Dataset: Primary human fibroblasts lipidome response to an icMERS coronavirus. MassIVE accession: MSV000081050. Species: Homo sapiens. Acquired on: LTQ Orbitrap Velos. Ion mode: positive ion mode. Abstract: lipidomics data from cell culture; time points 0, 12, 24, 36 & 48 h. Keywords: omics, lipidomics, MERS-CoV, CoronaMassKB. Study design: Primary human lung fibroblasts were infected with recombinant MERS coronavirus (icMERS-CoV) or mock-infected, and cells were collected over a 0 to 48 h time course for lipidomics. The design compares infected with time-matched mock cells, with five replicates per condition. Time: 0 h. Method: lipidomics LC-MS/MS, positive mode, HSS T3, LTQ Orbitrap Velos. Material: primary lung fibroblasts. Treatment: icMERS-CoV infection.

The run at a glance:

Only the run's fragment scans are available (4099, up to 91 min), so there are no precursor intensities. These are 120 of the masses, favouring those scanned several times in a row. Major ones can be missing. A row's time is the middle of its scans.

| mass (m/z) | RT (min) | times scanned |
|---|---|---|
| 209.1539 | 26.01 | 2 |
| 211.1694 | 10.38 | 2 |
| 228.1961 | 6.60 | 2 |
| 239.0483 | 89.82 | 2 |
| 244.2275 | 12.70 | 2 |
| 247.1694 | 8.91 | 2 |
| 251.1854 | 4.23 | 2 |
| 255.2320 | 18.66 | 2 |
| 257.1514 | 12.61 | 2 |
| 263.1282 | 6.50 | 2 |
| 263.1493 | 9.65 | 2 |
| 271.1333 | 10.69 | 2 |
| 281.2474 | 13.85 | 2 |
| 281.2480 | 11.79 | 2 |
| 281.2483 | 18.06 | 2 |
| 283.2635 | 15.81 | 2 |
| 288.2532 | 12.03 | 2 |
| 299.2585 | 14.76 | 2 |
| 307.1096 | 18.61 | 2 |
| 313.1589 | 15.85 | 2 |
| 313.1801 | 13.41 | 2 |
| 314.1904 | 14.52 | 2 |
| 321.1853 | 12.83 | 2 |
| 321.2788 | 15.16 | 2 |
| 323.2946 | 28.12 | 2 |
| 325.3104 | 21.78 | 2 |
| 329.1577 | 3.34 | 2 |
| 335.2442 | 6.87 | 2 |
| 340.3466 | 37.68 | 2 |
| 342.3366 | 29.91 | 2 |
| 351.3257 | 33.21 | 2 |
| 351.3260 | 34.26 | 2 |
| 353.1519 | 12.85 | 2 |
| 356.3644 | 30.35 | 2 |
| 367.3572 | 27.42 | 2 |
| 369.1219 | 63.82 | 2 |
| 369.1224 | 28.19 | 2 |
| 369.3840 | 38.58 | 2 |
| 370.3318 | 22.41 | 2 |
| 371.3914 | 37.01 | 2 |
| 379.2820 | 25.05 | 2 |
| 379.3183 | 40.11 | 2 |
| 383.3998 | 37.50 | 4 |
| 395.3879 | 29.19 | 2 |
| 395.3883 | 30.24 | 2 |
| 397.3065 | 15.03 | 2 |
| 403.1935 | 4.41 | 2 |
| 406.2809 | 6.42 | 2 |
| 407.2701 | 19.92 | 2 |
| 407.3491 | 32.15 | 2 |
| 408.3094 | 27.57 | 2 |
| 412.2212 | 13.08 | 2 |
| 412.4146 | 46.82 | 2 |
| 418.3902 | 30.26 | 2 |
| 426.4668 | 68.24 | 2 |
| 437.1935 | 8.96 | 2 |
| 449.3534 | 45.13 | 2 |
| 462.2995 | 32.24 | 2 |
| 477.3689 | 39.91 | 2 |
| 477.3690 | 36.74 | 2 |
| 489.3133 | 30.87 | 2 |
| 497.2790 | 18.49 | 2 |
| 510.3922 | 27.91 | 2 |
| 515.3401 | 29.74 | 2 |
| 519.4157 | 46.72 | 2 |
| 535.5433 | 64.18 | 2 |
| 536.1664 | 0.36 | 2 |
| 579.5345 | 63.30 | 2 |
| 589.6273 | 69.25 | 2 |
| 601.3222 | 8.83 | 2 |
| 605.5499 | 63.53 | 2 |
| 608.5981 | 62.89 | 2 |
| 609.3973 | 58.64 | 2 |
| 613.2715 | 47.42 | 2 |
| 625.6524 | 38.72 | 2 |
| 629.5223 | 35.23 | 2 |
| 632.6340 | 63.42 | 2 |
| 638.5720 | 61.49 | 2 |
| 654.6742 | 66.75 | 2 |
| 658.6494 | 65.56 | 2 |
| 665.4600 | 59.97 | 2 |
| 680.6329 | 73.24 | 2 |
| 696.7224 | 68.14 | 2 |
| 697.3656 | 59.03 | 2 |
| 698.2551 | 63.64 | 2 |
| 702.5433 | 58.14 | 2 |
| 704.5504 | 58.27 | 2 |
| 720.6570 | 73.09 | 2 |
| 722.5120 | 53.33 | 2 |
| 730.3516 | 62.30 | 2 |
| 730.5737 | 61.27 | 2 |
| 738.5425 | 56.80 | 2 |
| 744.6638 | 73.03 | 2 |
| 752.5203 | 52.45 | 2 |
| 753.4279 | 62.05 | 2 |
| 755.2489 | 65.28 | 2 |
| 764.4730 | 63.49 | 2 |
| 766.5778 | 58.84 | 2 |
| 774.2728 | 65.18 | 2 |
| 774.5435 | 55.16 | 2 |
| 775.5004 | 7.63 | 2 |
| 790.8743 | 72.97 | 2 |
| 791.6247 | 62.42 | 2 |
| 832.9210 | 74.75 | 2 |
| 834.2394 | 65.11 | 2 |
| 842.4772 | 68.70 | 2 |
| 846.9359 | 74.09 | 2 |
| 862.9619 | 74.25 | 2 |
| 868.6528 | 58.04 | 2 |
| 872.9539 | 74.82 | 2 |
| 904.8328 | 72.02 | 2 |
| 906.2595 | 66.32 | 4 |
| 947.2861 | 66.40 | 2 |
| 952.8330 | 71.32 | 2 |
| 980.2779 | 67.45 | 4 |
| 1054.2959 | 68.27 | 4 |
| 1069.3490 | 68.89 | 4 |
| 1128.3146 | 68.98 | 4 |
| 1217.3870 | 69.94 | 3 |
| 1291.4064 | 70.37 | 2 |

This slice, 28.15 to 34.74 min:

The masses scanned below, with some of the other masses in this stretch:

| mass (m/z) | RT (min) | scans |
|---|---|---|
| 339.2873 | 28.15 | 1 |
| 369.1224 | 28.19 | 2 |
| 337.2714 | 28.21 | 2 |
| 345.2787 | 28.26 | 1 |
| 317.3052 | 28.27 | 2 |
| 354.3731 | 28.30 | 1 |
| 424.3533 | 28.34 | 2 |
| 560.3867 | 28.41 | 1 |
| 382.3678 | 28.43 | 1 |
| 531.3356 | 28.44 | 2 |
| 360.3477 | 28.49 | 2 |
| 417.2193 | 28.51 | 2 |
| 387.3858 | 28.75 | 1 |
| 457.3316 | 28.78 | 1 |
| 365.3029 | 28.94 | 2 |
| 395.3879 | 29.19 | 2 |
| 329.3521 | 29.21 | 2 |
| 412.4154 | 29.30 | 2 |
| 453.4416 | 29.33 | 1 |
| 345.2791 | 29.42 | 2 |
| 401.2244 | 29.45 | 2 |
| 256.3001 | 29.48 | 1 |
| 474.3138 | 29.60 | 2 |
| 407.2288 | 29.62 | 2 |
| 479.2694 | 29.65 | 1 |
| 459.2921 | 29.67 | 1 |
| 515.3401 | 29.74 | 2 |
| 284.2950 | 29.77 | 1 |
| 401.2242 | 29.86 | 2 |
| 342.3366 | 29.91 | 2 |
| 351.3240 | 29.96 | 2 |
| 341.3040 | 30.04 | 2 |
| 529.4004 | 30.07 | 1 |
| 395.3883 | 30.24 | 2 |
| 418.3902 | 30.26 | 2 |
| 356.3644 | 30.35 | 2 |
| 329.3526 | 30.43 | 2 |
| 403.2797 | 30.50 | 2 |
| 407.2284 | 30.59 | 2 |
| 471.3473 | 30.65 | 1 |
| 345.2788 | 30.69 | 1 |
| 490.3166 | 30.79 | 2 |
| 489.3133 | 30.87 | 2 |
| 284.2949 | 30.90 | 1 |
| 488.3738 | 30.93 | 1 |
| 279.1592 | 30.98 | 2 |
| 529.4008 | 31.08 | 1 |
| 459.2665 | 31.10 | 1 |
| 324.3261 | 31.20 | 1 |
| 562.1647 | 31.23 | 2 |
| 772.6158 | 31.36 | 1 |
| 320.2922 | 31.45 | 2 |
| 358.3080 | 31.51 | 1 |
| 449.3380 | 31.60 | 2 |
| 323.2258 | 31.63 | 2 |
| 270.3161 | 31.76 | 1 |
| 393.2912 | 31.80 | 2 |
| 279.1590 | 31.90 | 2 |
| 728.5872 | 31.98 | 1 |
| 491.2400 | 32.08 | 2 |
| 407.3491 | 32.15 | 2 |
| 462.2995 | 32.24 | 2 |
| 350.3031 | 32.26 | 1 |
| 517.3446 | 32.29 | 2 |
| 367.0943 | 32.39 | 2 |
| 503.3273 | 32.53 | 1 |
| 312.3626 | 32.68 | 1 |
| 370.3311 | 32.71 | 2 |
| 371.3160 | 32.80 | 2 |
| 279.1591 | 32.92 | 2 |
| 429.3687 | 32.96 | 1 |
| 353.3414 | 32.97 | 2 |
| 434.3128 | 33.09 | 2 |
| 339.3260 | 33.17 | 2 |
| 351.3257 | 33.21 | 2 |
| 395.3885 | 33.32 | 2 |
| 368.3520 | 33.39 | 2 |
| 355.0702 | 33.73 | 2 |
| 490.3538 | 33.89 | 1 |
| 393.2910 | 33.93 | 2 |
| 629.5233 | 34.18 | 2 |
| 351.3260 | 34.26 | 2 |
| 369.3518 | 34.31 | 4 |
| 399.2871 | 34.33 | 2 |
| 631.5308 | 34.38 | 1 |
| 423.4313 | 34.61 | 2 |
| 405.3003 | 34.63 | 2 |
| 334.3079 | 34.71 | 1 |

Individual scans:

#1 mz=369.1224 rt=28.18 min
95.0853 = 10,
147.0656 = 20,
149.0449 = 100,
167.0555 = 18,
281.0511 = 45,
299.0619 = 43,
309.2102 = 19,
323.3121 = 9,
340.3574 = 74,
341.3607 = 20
Small ions: 95.0853 C7H11+.

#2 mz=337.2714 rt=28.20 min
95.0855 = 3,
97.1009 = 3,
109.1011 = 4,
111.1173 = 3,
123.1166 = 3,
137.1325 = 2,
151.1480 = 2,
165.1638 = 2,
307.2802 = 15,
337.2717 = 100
Small ions: 137.1325 C10H17+, 123.1166 C9H15+, 111.1173 C8H15+, 109.1011 C8H13+, 97.1009 C7H13+, 95.0855 C7H11+.

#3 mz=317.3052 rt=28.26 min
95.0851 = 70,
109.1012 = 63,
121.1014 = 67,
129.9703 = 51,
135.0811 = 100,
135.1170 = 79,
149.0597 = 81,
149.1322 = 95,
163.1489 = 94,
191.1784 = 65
Tentative composition C19H41O3+.

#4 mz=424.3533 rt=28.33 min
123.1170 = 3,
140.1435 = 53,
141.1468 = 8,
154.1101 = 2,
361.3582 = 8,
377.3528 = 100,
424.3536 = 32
Small ions: 140.1435 C9H18N+. Tentative formulas, best first: C24H46N3O3+ 0.81. The first would be C24H45N3O3 as [M+H]+.

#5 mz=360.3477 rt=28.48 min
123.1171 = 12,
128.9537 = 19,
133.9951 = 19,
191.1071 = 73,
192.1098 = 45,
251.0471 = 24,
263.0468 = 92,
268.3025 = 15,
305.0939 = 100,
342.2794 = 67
Tentative composition C21H46NO3+. This scan alone may not settle the call. Some main peaks are unassigned, so the spectrum may be mixed.

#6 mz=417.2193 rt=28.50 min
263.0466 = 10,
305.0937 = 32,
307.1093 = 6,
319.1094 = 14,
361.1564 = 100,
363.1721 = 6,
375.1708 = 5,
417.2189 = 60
Precursor loses C4H8 to 361.1564. Tentative formulas, best first: C24H34O4P+ 0.41.

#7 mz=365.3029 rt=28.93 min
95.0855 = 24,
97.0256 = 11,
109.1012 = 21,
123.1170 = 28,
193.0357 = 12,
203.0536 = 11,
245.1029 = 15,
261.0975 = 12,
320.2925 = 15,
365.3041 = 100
Tentative composition C21H42NaO3+. Another ion of the same compound would help confirm this.

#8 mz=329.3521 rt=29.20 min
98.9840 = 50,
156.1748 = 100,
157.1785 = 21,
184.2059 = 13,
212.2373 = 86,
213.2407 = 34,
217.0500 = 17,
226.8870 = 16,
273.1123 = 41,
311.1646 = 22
Small ions: 156.1748 C10H22N+.

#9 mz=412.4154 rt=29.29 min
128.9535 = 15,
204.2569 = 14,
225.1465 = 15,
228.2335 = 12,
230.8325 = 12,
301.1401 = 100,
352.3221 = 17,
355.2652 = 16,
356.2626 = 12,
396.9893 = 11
Tentative composition C26H54NO2+.

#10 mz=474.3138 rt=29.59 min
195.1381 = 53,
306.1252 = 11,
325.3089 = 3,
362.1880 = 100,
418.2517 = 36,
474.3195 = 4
Precursor loses C4H8 to 418.2517. Tentative formulas, best first: C28H45NO3P+ 0.16.

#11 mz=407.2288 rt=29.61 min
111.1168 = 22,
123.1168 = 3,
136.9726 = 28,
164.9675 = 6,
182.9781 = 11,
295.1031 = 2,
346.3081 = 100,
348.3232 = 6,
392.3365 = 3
Likely formula C20H38O4S2 ([M+H]+, ion C20H39O4S2+).

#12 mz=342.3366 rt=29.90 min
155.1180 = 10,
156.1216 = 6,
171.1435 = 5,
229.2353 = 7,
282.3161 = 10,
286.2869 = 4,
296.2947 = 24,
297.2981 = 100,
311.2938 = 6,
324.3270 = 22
Ion formula C21H44NO2+; adduct and structure open.

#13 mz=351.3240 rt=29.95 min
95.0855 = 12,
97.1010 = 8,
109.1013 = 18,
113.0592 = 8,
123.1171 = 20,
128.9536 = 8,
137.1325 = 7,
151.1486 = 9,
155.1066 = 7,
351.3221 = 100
Tentative formulas, best first: C23H43O2+ 0.79. If C23H43O2+: fragment formulas: 155.1066 C9H15O2+, 151.1486 C11H19+, 137.1325 C10H17+, 123.1171 C9H15+, 113.0592 C6H9O2+, 109.1013 C8H13+, 97.1010 C7H13+, 95.0855 C7H11+.

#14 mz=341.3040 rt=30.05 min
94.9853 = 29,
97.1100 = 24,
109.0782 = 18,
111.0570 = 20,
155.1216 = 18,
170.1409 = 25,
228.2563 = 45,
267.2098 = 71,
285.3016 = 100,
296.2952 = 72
Tentative composition C21H41O3+. This scan alone may not settle the call. Some main peaks are unassigned, so the spectrum may be mixed.

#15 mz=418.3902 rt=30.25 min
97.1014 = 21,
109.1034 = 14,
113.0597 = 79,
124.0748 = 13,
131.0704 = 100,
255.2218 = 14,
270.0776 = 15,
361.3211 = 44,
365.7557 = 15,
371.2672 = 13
Small ions: 131.0704 C6H11O3+, 113.0597 C6H9O2+, 97.1014 C7H13+.

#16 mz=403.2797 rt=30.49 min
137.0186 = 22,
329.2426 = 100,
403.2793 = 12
Tentative formulas, best first: C20H39N2O6+ 0.50.

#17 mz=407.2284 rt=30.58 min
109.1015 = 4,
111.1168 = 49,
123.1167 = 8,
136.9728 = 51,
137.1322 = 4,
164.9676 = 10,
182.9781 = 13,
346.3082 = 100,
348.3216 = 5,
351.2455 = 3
Likely formula C20H38O4S2 ([M+H]+, ion C20H39O4S2+).
Peaks: 109.1015 = C8H13+ | 111.1168 = C8H15+ | 123.1167 = C9H15+ | 136.9728 = C3H5O2S2+ | 164.9676 = C4H5O3S2+ | 182.9781 = C4H7O4S2+
Possible structures for C20H38O4S2 [M+H]+ (probability): CCCCC(CC)COC(=O)CSSCC(=O)OCC(CC)CCCC 0.07 | octyl 2-[(2-octoxy-2-oxoethyl)disulfanyl]acetate, CCCCCCCCOC(=O)CSSCC(=O)OCCCCCCCC 0.05 | CC(C)CCCCCOC(=O)CSSCC(=O)OCCCCCC(C)C 0.04 | something else 0.84

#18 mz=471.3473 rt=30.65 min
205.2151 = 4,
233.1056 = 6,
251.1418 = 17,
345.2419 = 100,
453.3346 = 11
Ion formula C30H47O4+; adduct and structure open. Class: Prenol lipids.
Peaks: 251.1418 = C18H19O+ | 345.2419 = C22H33O3+ | 453.3346 = C30H45O3+ (H2O lost)

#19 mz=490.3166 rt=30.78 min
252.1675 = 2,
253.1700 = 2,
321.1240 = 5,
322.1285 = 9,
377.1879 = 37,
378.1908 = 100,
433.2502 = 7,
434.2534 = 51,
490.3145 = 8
Ion formula C29H46O4P+; adduct and structure open. What was isolated is the M+1 isotope of that ion.

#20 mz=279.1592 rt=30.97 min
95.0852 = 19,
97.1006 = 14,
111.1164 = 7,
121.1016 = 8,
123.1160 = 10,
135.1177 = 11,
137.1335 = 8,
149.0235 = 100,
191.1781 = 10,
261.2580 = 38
Likely formula C16H22O4 ([M+H]+, ion C16H23O4+). Class: Benzene and substituted derivatives.
Peaks: 95.0852 = C7H11+ | 97.1006 = C7H13+ | 111.1164 = C8H15+ | 121.1016 = C9H13+ | 123.1160 = C9H15+ | 135.1177 = C10H15+ | 137.1335 = C10H17+ | 149.0235 = C8H5O3+
Possible structures for C16H22O4 [M+H]+ (probability): Dibutyl phthalate, CCCCOC(=O)c1ccccc1C(=O)OCCCC 0.11 | Diisobutyl phthalate, CC(C)COC(=O)c1ccccc1C(=O)OCC(C)C 0.04 | something else 0.85

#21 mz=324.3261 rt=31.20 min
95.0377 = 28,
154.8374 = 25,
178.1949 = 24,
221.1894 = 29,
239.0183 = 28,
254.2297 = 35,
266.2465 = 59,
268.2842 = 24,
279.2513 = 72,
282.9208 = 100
Tentative composition C21H42NO+. Some main peaks are unassigned, so the spectrum may be mixed.

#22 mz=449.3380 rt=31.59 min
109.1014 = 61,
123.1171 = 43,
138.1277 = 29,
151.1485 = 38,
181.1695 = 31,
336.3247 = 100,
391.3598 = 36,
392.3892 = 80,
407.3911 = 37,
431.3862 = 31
Small ions: 151.1485 C11H19+, 138.1277 C9H16N+, 123.1171 C9H15+, 109.1014 C8H13+.

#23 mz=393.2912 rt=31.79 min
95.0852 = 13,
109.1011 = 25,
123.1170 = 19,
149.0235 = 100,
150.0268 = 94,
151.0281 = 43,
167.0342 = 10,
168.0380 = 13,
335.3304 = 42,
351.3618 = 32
Small ions: 123.1170 C9H15+, 109.1011 C8H13+, 95.0852 C7H11+.

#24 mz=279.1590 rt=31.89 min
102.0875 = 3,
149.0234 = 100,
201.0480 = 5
Likely formula C16H22O4 ([M+H]+, ion C16H23O4+). Class: Benzene and substituted derivatives.
Peaks: 149.0234 = C8H5O3+

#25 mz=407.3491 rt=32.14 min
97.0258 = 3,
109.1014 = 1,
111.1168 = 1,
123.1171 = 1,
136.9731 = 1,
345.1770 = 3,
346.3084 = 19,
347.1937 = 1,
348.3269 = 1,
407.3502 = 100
Small ions: 111.1168 C8H15+, 109.1014 C8H13+.

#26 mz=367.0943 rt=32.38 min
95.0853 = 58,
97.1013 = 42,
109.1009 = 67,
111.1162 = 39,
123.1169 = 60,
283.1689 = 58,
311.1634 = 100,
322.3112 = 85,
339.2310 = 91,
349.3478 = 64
Small ions: 123.1169 C9H15+, 111.1162 C8H15+, 109.1009 C8H13+, 97.1013 C7H13+, 95.0853 C7H11+.

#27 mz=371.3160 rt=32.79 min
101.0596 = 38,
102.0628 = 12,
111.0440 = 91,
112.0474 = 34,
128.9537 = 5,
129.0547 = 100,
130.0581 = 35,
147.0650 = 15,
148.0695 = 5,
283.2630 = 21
Tentatively Di(2-ethylhexyl) adipate, CCCCC(CC)COC(=O)CCCCC(=O)OCC(CC)CCCC (C22H42O4, [M+H]+). Class: Fatty Acyls.
Peaks: 101.0596 = C5H9O2+ | 111.0440 = C6H7O2+ | 129.0547 = C6H9O3+ | 147.0650 = C6H11O4+ | 283.2630 = C18H35O2+ (C4H8O2 lost)
Possible structures for C22H42O4 [M+H]+ (probability): Di(2-ethylhexyl) adipate, CCCCC(CC)COC(=O)CCCCC(=O)OCC(CC)CCCC 0.61 | Dioctyl adipate, CCCCCCCCOC(=O)CCCCC(=O)OCCCCCCCC 0.08 | something else 0.31

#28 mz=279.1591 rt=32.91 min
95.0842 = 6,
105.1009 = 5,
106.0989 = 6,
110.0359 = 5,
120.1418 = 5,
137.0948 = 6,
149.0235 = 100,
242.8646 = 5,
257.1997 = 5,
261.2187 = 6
Likely formula C16H22O4 ([M+H]+, ion C16H23O4+). Class: Benzene and substituted derivatives. This scan alone may not settle the call.
Peaks: 149.0235 = C8H5O3+
Possible structures for C16H22O4 [M+H]+ (probability): Dibutyl phthalate, CCCCOC(=O)c1ccccc1C(=O)OCCCC 0.27 | Diisobutyl phthalate, CC(C)COC(=O)c1ccccc1C(=O)OCC(C)C 0.06 | Octyl hydrogen phthalate, CCCCCCCCOC(=O)c1ccccc1C(=O)O 0.06 | something else 0.61

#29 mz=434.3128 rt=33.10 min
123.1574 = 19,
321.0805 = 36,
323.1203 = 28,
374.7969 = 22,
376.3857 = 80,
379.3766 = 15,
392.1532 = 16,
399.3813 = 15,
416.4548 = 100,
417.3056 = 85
Not annotated.

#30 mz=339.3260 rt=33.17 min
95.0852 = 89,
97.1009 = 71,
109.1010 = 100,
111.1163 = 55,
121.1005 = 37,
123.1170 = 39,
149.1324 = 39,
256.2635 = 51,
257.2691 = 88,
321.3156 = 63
Likely formula C22H42O2 ([M+H]+, ion C22H43O2+). Class: Fatty Acyls.
Peaks: 95.0852 = C7H11+ | 97.1009 = C7H13+ | 109.1010 = C8H13+ | 111.1163 = C8H15+ | 121.1005 = C9H13+ | 123.1170 = C9H15+ | 149.1324 = C11H17+ | 321.3156 = C22H41O+ (H2O lost)

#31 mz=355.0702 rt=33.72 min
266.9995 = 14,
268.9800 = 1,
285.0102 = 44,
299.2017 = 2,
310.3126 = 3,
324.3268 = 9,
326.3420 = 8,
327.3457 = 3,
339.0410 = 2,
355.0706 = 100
Likely siloxane background ion.

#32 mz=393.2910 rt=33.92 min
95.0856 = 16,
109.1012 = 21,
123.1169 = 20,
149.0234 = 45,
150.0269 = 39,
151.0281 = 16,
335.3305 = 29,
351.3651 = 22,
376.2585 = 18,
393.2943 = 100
Small ions: 123.1169 C9H15+, 109.1012 C8H13+, 95.0856 C7H11+.

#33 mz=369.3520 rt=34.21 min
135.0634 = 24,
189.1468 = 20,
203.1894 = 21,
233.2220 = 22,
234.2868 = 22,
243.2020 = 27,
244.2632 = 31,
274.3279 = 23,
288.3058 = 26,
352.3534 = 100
Ion formula C27H45+; adduct and structure open. This scan alone may not settle the call. Some main peaks are unassigned, so the spectrum may be mixed.

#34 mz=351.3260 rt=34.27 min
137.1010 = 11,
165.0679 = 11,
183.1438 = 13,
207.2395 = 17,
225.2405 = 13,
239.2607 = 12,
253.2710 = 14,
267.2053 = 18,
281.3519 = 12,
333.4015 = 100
Ion formula C23H43O2+; adduct and structure open. This scan alone may not settle the call. Some main peaks are unassigned, so the spectrum may be mixed.

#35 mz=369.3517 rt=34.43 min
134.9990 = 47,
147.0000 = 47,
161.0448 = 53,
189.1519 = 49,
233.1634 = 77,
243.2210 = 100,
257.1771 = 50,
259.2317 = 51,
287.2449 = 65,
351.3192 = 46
Ion formula C27H45+; adduct and structure open. This scan alone may not settle the call. Some main peaks are unassigned, so the spectrum may be mixed.

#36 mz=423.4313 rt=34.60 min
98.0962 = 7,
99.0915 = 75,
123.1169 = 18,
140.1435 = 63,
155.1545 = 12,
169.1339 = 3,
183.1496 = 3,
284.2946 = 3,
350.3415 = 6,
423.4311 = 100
Tentatively N-(2,2,6,6-tetramethylpiperidin-4-yl)octadecanamide, CCCCCCCCCCCCCCCCCC(=O)NC1CC(C)(C)NC(C)(C)C1 or a related isomer (C27H54N2O, [M+H]+).
Peaks: 98.0962 = C6H12N+ | 99.0915 = C5H11N2+ | 123.1169 = C9H15+ | 140.1435 = C9H18N+ | 155.1545 = C9H19N2+ | 169.1339 = C9H17N2O+ | 183.1496 = C10H19N2O+ | 284.2946 = C18H38NO+ | 350.3415 = C23H44NO+ (C4H11N lost) | 423.4311 = C27H55N2O+ precursor

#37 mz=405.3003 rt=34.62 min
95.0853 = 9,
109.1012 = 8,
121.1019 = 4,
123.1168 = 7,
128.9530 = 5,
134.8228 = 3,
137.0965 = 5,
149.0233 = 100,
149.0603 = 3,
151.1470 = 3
Tentative composition C25H41O4+. Class: Benzene and substituted derivatives.
Peaks: 95.0853 = C7H11+ | 109.1012 = C8H13+ | 121.1019 = C9H13+ | 123.1168 = C9H15+ | 137.0965 = C9H13O+ | 149.0233 = C8H5O3+

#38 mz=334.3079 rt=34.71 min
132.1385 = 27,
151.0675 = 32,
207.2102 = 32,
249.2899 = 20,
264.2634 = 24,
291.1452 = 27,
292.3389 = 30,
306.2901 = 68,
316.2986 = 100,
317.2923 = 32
Precursor loses H2O to 316.2986. Small ions: 132.1385 C7H18NO+.

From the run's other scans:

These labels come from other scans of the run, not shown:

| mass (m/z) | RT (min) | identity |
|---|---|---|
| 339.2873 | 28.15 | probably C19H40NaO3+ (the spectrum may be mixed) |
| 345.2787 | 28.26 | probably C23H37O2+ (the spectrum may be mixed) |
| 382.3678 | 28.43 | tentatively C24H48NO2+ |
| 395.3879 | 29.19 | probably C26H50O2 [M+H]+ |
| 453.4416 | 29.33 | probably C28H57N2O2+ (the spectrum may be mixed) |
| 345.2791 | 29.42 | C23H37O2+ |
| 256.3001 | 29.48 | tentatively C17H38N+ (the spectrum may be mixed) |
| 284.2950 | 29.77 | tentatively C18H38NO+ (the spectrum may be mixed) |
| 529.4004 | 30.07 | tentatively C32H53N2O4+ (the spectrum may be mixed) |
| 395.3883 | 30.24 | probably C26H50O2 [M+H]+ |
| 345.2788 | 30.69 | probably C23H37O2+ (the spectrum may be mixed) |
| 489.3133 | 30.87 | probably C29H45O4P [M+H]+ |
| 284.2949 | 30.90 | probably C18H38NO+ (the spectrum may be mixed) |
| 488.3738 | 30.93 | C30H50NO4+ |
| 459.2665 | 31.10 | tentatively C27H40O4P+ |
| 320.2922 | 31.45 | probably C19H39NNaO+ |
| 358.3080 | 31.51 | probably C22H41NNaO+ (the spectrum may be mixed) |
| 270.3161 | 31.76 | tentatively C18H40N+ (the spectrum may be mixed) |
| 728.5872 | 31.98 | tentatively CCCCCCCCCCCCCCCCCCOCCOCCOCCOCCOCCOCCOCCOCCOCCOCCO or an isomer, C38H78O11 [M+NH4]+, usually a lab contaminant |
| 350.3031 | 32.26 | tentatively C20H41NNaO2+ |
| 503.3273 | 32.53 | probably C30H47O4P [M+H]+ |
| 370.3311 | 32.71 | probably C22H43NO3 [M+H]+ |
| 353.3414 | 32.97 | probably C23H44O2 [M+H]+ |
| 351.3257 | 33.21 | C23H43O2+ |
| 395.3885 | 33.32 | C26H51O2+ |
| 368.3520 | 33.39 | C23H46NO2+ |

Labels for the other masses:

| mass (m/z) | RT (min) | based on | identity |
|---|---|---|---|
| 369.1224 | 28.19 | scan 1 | not assigned |
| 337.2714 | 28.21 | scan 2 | not assigned |
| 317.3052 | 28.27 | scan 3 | tentatively C19H41O3+ |
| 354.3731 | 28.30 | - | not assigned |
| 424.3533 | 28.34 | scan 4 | not assigned |
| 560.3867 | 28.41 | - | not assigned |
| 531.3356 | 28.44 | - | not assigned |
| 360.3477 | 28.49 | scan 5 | tentatively C21H46NO3+ (the spectrum may be mixed) |
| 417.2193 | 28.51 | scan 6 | not assigned |
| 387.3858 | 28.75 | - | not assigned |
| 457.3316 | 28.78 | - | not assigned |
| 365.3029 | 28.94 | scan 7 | tentatively C21H42NaO3+ |
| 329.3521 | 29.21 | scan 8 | not assigned |
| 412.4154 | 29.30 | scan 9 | tentatively C26H54NO2+ |
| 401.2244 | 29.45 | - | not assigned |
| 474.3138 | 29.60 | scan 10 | not assigned |
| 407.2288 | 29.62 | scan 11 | probably C20H38O4S2 [M+H]+ |
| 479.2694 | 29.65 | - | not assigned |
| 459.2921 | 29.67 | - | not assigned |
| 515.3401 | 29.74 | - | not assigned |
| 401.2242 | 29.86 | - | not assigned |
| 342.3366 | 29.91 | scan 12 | probably C21H44NO2+ |
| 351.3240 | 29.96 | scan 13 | not assigned |
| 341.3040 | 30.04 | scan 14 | tentatively C21H41O3+ (the spectrum may be mixed) |
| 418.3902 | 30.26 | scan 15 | not assigned |
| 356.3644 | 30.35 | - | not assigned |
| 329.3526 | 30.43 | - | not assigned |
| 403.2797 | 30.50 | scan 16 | not assigned |
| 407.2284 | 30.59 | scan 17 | probably C20H38O4S2 [M+H]+ |
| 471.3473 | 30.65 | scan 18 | C30H47O4+ |
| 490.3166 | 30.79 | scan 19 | perhaps an isotope peak of C29H46O4P+ |
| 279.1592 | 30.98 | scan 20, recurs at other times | probably C16H22O4 [M+H]+ (perhaps background, or a peak's tail) |
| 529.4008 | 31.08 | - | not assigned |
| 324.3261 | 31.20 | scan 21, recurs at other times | tentatively C21H42NO+ (the spectrum may be mixed) (perhaps background, or a peak's tail) |
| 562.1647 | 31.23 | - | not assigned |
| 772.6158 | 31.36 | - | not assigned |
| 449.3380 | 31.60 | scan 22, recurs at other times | not assigned (perhaps background, or a peak's tail) |
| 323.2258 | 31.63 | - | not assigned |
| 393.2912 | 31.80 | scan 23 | not assigned |
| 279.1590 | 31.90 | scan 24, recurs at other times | probably C16H22O4 [M+H]+ (perhaps background, or a peak's tail) |
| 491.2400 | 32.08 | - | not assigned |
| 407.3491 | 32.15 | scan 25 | not assigned |
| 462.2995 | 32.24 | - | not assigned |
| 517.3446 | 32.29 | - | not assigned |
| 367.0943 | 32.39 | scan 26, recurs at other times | not assigned (perhaps background, or a peak's tail) |
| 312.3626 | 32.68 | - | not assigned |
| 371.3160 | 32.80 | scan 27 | tentatively Di(2-ethylhexyl) adipate, C22H42O4 [M+H]+, usually a lab contaminant |
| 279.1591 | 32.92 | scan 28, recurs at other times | probably C16H22O4 [M+H]+ (perhaps background, or a peak's tail) |
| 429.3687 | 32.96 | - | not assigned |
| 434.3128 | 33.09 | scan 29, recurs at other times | not assigned (perhaps background, or a peak's tail) |
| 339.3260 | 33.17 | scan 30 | probably C22H42O2 [M+H]+ |
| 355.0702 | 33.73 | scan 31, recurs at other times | probably a siloxane background ion (perhaps background, or a peak's tail) |
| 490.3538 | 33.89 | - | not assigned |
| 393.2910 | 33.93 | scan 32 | not assigned |
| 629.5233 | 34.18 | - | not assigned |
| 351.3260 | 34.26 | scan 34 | probably C23H43O2+ (the spectrum may be mixed) |
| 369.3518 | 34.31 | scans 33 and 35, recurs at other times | probably C27H45+ (the spectrum may be mixed) (perhaps background, or a peak's tail) |
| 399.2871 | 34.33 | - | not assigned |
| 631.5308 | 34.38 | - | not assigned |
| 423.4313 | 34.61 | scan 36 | tentatively N-(2,2,6,6-tetramethylpiperidin-4-yl)octadecanamide or an isomer, C27H54N2O [M+H]+, usually a lab contaminant |
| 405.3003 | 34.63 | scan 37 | tentatively C25H41O4+ |
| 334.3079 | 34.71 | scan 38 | not assigned |